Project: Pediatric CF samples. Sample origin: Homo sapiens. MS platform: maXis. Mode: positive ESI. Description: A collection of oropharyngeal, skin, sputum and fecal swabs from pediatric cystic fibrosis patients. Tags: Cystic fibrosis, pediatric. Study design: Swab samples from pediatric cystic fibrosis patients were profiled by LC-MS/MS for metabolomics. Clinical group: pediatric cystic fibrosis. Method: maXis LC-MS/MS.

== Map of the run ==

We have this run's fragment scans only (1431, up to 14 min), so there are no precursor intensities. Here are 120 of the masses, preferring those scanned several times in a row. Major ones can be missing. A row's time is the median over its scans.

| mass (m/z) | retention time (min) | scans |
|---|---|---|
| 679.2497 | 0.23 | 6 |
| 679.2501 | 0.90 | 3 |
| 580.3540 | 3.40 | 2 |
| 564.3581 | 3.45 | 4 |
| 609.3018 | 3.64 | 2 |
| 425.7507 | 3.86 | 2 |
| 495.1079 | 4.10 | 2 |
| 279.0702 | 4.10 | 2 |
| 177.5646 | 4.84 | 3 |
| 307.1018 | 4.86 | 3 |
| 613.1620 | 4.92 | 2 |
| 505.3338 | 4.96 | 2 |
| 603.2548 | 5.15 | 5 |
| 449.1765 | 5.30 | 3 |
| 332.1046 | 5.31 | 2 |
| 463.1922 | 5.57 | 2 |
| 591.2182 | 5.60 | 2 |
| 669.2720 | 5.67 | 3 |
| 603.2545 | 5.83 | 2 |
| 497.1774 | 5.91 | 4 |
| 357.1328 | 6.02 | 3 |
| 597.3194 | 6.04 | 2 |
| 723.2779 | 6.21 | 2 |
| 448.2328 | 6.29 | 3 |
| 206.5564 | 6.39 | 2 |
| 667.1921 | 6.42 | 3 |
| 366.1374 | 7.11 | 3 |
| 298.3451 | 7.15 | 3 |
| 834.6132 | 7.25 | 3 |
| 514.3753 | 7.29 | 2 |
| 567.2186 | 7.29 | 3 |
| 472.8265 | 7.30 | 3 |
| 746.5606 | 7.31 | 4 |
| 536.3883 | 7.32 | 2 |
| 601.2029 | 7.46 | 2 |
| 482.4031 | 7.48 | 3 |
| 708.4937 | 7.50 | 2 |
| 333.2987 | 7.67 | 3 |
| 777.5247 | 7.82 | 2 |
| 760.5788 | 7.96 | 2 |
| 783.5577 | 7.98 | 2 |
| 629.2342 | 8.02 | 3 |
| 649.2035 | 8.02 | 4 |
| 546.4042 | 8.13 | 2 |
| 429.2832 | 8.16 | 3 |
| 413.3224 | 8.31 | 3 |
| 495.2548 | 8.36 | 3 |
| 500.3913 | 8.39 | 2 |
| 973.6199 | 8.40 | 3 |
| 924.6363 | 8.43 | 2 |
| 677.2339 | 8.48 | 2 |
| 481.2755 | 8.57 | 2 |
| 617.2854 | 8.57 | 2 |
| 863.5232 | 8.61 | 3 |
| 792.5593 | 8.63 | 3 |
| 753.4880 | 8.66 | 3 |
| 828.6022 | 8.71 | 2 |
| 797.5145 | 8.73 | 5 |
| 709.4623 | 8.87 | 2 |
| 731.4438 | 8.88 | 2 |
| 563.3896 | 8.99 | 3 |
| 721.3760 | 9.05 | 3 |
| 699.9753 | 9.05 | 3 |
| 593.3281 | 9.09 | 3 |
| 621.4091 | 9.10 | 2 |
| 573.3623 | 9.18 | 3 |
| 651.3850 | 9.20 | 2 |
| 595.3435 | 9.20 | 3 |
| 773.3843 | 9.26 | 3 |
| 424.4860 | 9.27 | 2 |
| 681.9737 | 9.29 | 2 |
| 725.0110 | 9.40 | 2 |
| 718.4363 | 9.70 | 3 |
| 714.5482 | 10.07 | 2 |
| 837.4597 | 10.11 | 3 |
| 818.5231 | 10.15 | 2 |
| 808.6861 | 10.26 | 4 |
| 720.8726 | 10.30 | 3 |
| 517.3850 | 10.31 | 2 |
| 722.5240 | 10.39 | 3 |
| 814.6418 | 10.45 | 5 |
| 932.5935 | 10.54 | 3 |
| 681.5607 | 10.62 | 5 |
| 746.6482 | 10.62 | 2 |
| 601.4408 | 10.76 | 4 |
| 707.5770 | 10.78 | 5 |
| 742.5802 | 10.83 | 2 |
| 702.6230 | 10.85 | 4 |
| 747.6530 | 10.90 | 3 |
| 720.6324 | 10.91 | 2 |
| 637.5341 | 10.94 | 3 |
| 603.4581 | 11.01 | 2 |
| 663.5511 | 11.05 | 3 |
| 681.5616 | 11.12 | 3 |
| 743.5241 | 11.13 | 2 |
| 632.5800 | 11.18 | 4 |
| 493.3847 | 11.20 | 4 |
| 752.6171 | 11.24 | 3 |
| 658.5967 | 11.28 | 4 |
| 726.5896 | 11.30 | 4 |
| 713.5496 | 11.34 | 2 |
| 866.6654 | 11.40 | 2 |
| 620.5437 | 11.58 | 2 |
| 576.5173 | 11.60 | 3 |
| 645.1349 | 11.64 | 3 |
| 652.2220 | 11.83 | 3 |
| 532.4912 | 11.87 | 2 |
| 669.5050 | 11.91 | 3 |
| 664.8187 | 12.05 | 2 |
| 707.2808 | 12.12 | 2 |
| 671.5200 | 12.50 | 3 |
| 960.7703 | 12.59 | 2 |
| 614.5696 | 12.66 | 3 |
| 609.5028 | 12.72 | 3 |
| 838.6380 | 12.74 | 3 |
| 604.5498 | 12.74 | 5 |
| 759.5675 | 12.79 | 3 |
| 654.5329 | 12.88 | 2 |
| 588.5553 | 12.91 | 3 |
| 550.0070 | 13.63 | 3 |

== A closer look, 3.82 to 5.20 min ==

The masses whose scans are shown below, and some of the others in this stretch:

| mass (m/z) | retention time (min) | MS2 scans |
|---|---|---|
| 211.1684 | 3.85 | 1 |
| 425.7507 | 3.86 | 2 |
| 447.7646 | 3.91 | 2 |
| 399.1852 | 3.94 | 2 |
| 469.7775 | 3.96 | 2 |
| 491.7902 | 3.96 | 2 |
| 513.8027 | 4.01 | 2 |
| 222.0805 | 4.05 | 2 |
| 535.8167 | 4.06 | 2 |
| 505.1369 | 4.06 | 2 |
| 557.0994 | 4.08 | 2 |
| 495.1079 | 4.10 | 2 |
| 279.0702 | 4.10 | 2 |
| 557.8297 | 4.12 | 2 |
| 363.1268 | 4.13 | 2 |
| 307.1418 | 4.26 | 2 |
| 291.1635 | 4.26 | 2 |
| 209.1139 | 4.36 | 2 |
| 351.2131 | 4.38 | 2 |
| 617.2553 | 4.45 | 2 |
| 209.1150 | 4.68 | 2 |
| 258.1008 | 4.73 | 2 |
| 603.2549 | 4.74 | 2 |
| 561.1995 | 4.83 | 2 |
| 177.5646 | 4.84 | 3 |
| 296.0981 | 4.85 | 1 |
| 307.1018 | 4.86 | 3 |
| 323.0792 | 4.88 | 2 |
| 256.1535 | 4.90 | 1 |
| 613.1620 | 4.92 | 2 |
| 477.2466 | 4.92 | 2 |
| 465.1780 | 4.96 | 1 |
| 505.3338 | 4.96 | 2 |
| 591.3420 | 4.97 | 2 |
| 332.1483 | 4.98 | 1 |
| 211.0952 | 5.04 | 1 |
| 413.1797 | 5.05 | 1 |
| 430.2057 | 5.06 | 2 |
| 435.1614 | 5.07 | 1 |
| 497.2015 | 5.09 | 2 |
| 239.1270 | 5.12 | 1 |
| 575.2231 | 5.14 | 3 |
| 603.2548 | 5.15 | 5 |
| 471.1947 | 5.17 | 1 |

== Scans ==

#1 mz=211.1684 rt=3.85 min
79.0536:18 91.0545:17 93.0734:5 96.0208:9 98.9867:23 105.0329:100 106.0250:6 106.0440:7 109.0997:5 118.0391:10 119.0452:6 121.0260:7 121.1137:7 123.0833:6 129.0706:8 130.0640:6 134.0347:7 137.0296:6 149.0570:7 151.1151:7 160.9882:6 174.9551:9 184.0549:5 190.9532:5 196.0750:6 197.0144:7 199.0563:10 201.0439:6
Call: Ion formula probably C13H23O2+.

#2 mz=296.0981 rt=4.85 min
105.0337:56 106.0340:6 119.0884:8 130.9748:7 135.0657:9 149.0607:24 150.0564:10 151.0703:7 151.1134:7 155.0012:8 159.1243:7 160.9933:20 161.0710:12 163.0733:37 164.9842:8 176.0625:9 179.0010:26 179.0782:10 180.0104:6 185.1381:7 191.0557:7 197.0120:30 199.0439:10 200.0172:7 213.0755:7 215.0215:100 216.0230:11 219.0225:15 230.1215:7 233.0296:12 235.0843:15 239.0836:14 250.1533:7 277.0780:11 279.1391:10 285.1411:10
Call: Ion formula probably C11H14N5O5+.

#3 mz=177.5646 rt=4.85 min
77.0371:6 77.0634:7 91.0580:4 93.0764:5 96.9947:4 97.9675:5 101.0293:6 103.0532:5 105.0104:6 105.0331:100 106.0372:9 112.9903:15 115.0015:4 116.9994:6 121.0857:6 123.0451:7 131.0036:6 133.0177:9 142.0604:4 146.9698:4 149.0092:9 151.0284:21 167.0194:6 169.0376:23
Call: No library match. Formula: undetermined.

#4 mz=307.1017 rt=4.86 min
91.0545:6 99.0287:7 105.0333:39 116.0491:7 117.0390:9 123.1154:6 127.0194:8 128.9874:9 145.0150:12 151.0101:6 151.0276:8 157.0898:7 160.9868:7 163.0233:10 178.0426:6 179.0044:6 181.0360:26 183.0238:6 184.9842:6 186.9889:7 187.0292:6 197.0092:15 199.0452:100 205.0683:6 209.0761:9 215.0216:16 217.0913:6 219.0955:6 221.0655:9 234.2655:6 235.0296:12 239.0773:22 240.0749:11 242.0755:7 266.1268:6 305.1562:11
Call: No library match. Formula: undetermined. Small ions: 116.0491 C8H6N+, 91.0545 C7H7+.

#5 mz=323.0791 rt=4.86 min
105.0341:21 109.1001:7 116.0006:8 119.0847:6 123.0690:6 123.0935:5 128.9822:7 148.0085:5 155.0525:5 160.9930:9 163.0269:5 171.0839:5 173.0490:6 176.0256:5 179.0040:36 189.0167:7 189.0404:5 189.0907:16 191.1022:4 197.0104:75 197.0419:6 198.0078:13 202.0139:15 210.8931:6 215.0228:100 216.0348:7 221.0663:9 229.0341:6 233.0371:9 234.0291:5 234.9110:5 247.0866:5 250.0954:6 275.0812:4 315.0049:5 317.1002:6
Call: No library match. Formula: undetermined. Small ions: 119.0847 C9H11+, 109.1001 C8H13+.

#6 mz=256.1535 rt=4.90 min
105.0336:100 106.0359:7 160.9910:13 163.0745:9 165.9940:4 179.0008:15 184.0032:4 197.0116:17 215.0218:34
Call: Likely formula C13H18O4 ([M+NH4]+, ion C13H22NO4+).
Peaks: m/z 105.0336 C7H5O+; m/z 163.0745 C10H11O2+

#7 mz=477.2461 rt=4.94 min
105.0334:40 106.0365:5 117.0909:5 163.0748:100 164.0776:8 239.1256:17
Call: Comes out with scan 6, and the two masses fit one molecule, C13H18O4, as [M+NH4]+ there and [2M+H]+ here. The ion is then C26H37O8+.
Peaks: m/z 105.0334 C7H5O+; m/z 117.0909 C6H13O2+; m/z 163.0748 C10H11O2+

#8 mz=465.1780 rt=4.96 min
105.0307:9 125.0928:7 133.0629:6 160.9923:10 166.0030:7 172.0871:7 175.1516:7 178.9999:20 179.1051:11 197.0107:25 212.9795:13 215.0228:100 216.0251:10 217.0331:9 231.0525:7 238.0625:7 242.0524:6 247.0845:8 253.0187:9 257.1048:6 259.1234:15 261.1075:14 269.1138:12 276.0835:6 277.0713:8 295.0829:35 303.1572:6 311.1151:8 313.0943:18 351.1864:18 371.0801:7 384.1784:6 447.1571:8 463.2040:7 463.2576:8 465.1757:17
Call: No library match. Ranked ion formulas (unconfirmed): C21H29N4O6S+ 0.09.

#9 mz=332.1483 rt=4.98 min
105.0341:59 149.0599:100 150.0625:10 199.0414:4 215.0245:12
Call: Best structure, with high confidence: Diethylene glycol dibenzoate, O=C(OCCOCCOC(=O)c1ccccc1)c1ccccc1 (C18H18O5, [M+NH4]+). A better scan would help confirm this.
Peaks: m/z 105.0341 C7H5O+ benzoyl; m/z 149.0599 C9H9O2+
Structure candidates for C18H18O5 [M+NH4]+, most likely first: Diethylene glycol dibenzoate, O=C(OCCOCCOC(=O)c1ccccc1)c1ccccc1: 91%; not listed: 9%

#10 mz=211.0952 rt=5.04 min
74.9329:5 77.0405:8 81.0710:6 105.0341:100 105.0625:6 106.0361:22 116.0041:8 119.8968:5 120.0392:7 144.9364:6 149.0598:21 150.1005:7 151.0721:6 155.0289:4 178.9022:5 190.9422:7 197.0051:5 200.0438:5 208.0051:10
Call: Tentatively 2-(2-Hydroxyethoxy)ethyl benzoate, O=C(OCCOCCO)c1ccccc1 (C11H14O4, [M+H]+). A better scan would help confirm this.
Peaks: m/z 105.0341 C7H5O+; m/z 149.0598 C9H9O2+
Structure candidates for C11H14O4 [M+H]+, most likely first: 2-(2-Hydroxyethoxy)ethyl benzoate, O=C(OCCOCCO)c1ccccc1: 69%; not listed: 31%

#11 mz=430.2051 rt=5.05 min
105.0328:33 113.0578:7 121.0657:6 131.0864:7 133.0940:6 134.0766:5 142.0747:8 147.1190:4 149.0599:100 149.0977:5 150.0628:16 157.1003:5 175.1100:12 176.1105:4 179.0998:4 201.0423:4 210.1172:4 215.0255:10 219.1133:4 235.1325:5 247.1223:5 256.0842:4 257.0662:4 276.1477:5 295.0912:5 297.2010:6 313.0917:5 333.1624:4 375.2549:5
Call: Likely formula C20H28O9 ([M+NH4]+, ion C20H32NO9+). A better scan would help confirm this.
Peaks: m/z 105.0328 C7H5O+; m/z 149.0599 C9H9O2+; m/z 157.1003 C12H13+; m/z 235.1325 C14H19O3+; m/z 313.0917 C14H17O8+

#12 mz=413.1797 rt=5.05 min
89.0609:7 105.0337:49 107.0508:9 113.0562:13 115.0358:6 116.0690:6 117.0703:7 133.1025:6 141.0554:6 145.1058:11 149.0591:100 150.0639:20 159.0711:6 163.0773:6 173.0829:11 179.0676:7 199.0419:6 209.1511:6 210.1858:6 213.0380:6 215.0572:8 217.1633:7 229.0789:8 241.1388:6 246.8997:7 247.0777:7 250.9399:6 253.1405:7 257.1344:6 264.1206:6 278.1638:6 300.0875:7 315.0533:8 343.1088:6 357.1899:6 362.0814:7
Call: Appears at about the same time as scan 11, and the two masses fit one molecule, C20H28O9, as [M+NH4]+ there and [M+H]+ here. That would make the ion C20H29O9+.
Peaks: m/z 105.0337 C7H5O+; m/z 117.0703 C9H9+; m/z 149.0591 C9H9O2+; m/z 213.0380 C9H9O6+; m/z 357.1899 C18H29O7+

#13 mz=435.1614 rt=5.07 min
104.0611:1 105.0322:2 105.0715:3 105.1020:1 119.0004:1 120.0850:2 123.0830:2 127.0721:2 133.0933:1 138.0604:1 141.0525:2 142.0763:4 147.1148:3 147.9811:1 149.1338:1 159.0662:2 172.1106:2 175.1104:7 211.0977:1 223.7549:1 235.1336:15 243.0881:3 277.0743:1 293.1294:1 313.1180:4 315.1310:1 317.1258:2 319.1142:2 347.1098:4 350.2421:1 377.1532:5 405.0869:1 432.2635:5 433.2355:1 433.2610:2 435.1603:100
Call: Comes out with scan 11, and the two masses fit one molecule, C20H28O9, as [M+NH4]+ there and [M+Na]+ here. The ion is then C20H28NaO9+.

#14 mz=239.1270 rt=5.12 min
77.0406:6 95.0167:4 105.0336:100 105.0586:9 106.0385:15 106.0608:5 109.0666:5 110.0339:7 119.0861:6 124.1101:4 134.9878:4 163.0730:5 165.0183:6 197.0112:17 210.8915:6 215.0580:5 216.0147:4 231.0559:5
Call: Ion formula probably C13H19O4+.
Peaks: m/z 105.0336 C7H5O+; m/z 119.0861 C9H11+

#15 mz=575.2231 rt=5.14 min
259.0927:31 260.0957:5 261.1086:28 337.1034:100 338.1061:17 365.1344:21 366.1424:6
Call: Ion formula probably C31H36NaO9+.
Peaks: m/z 259.0927 C13H16NaO4+; m/z 261.1086 C13H18NaO4+; m/z 337.1034 C18H18NaO5+; m/z 365.1344 C20H22NaO5+

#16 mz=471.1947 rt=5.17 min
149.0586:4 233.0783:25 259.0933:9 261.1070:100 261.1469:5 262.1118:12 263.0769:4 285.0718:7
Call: Ion formula probably C24H32NaO8+. A better scan would help confirm this. Some main peaks are unassigned, so the spectrum may be mixed.

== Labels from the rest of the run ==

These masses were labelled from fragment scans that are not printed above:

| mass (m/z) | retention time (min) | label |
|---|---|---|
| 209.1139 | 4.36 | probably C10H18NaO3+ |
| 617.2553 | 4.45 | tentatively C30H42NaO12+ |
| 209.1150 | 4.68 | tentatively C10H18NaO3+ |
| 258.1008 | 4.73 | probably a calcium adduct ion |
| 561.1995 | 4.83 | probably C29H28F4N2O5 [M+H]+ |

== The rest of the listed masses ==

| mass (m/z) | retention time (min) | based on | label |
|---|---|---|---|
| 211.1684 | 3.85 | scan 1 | tentatively C13H23O2+ |
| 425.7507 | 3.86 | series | likely an ethoxylated polymer, one of a series with steps of C2H4O |
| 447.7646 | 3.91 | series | likely an ethoxylated polymer, one of a series with steps of C2H4O |
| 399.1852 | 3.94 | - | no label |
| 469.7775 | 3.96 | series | likely an ethoxylated polymer, one of a series with steps of C2H4O |
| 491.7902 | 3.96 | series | likely an ethoxylated polymer, one of a series with steps of C2H4O |
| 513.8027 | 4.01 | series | likely an ethoxylated polymer, one of a series with steps of C2H4O |
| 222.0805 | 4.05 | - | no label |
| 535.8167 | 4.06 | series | likely an ethoxylated polymer, one of a series with steps of C2H4O |
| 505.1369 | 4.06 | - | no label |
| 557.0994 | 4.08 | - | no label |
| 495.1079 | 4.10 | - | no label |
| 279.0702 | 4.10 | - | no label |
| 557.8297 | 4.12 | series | likely an ethoxylated polymer, one of a series with steps of C2H4O |
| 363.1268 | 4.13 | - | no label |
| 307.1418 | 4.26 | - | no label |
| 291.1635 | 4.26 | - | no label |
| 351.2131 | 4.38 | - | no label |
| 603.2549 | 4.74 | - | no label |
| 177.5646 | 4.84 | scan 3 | no label |
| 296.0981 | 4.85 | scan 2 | tentatively C11H14N5O5+ |
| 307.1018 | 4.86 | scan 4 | no label |
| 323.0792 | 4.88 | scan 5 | no label |
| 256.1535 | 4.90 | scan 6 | probably C13H18O4 [M+NH4]+ |
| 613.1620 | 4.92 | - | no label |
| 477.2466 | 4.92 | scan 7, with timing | probably [2M+H]+ of the molecule that gives 256.1535 (C13H18O4) |
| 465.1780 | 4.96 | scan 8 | no label |
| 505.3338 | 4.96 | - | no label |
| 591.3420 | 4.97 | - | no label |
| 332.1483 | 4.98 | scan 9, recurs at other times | likely Diethylene glycol dibenzoate, C18H18O5 [M+NH4]+, usually a lab contaminant (perhaps background, or a peak's tail) |
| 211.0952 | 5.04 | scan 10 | tentatively 2-(2-Hydroxyethoxy)ethyl benzoate, C11H14O4 [M+H]+, usually a lab contaminant |
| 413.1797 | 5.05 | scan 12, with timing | probably [M+H]+ of the molecule that gives 430.2057 (C20H28O9) |
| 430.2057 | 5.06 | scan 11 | probably C20H28O9 [M+NH4]+ |
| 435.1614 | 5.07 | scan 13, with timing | probably [M+Na]+ of the molecule that gives 430.2057 (C20H28O9) |
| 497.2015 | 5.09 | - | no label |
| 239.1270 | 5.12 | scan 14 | tentatively C13H19O4+ |
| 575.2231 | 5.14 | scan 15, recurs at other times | tentatively C31H36NaO9+ (perhaps background, or a peak's tail) |
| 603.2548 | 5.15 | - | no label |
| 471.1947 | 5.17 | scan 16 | tentatively C24H32NaO8+ (the spectrum may be mixed) |

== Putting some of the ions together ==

- At 4.90 min, 2 masses probably come from one molecule, C13H18O4: 256.1535 [M+NH4]+ and 477.2466 [2M+H]+.
- At 5.06 min, 3 masses probably come from one molecule, C20H28O9: 430.2057 [M+NH4]+, 413.1797 [M+H]+ and 435.1614 [M+Na]+.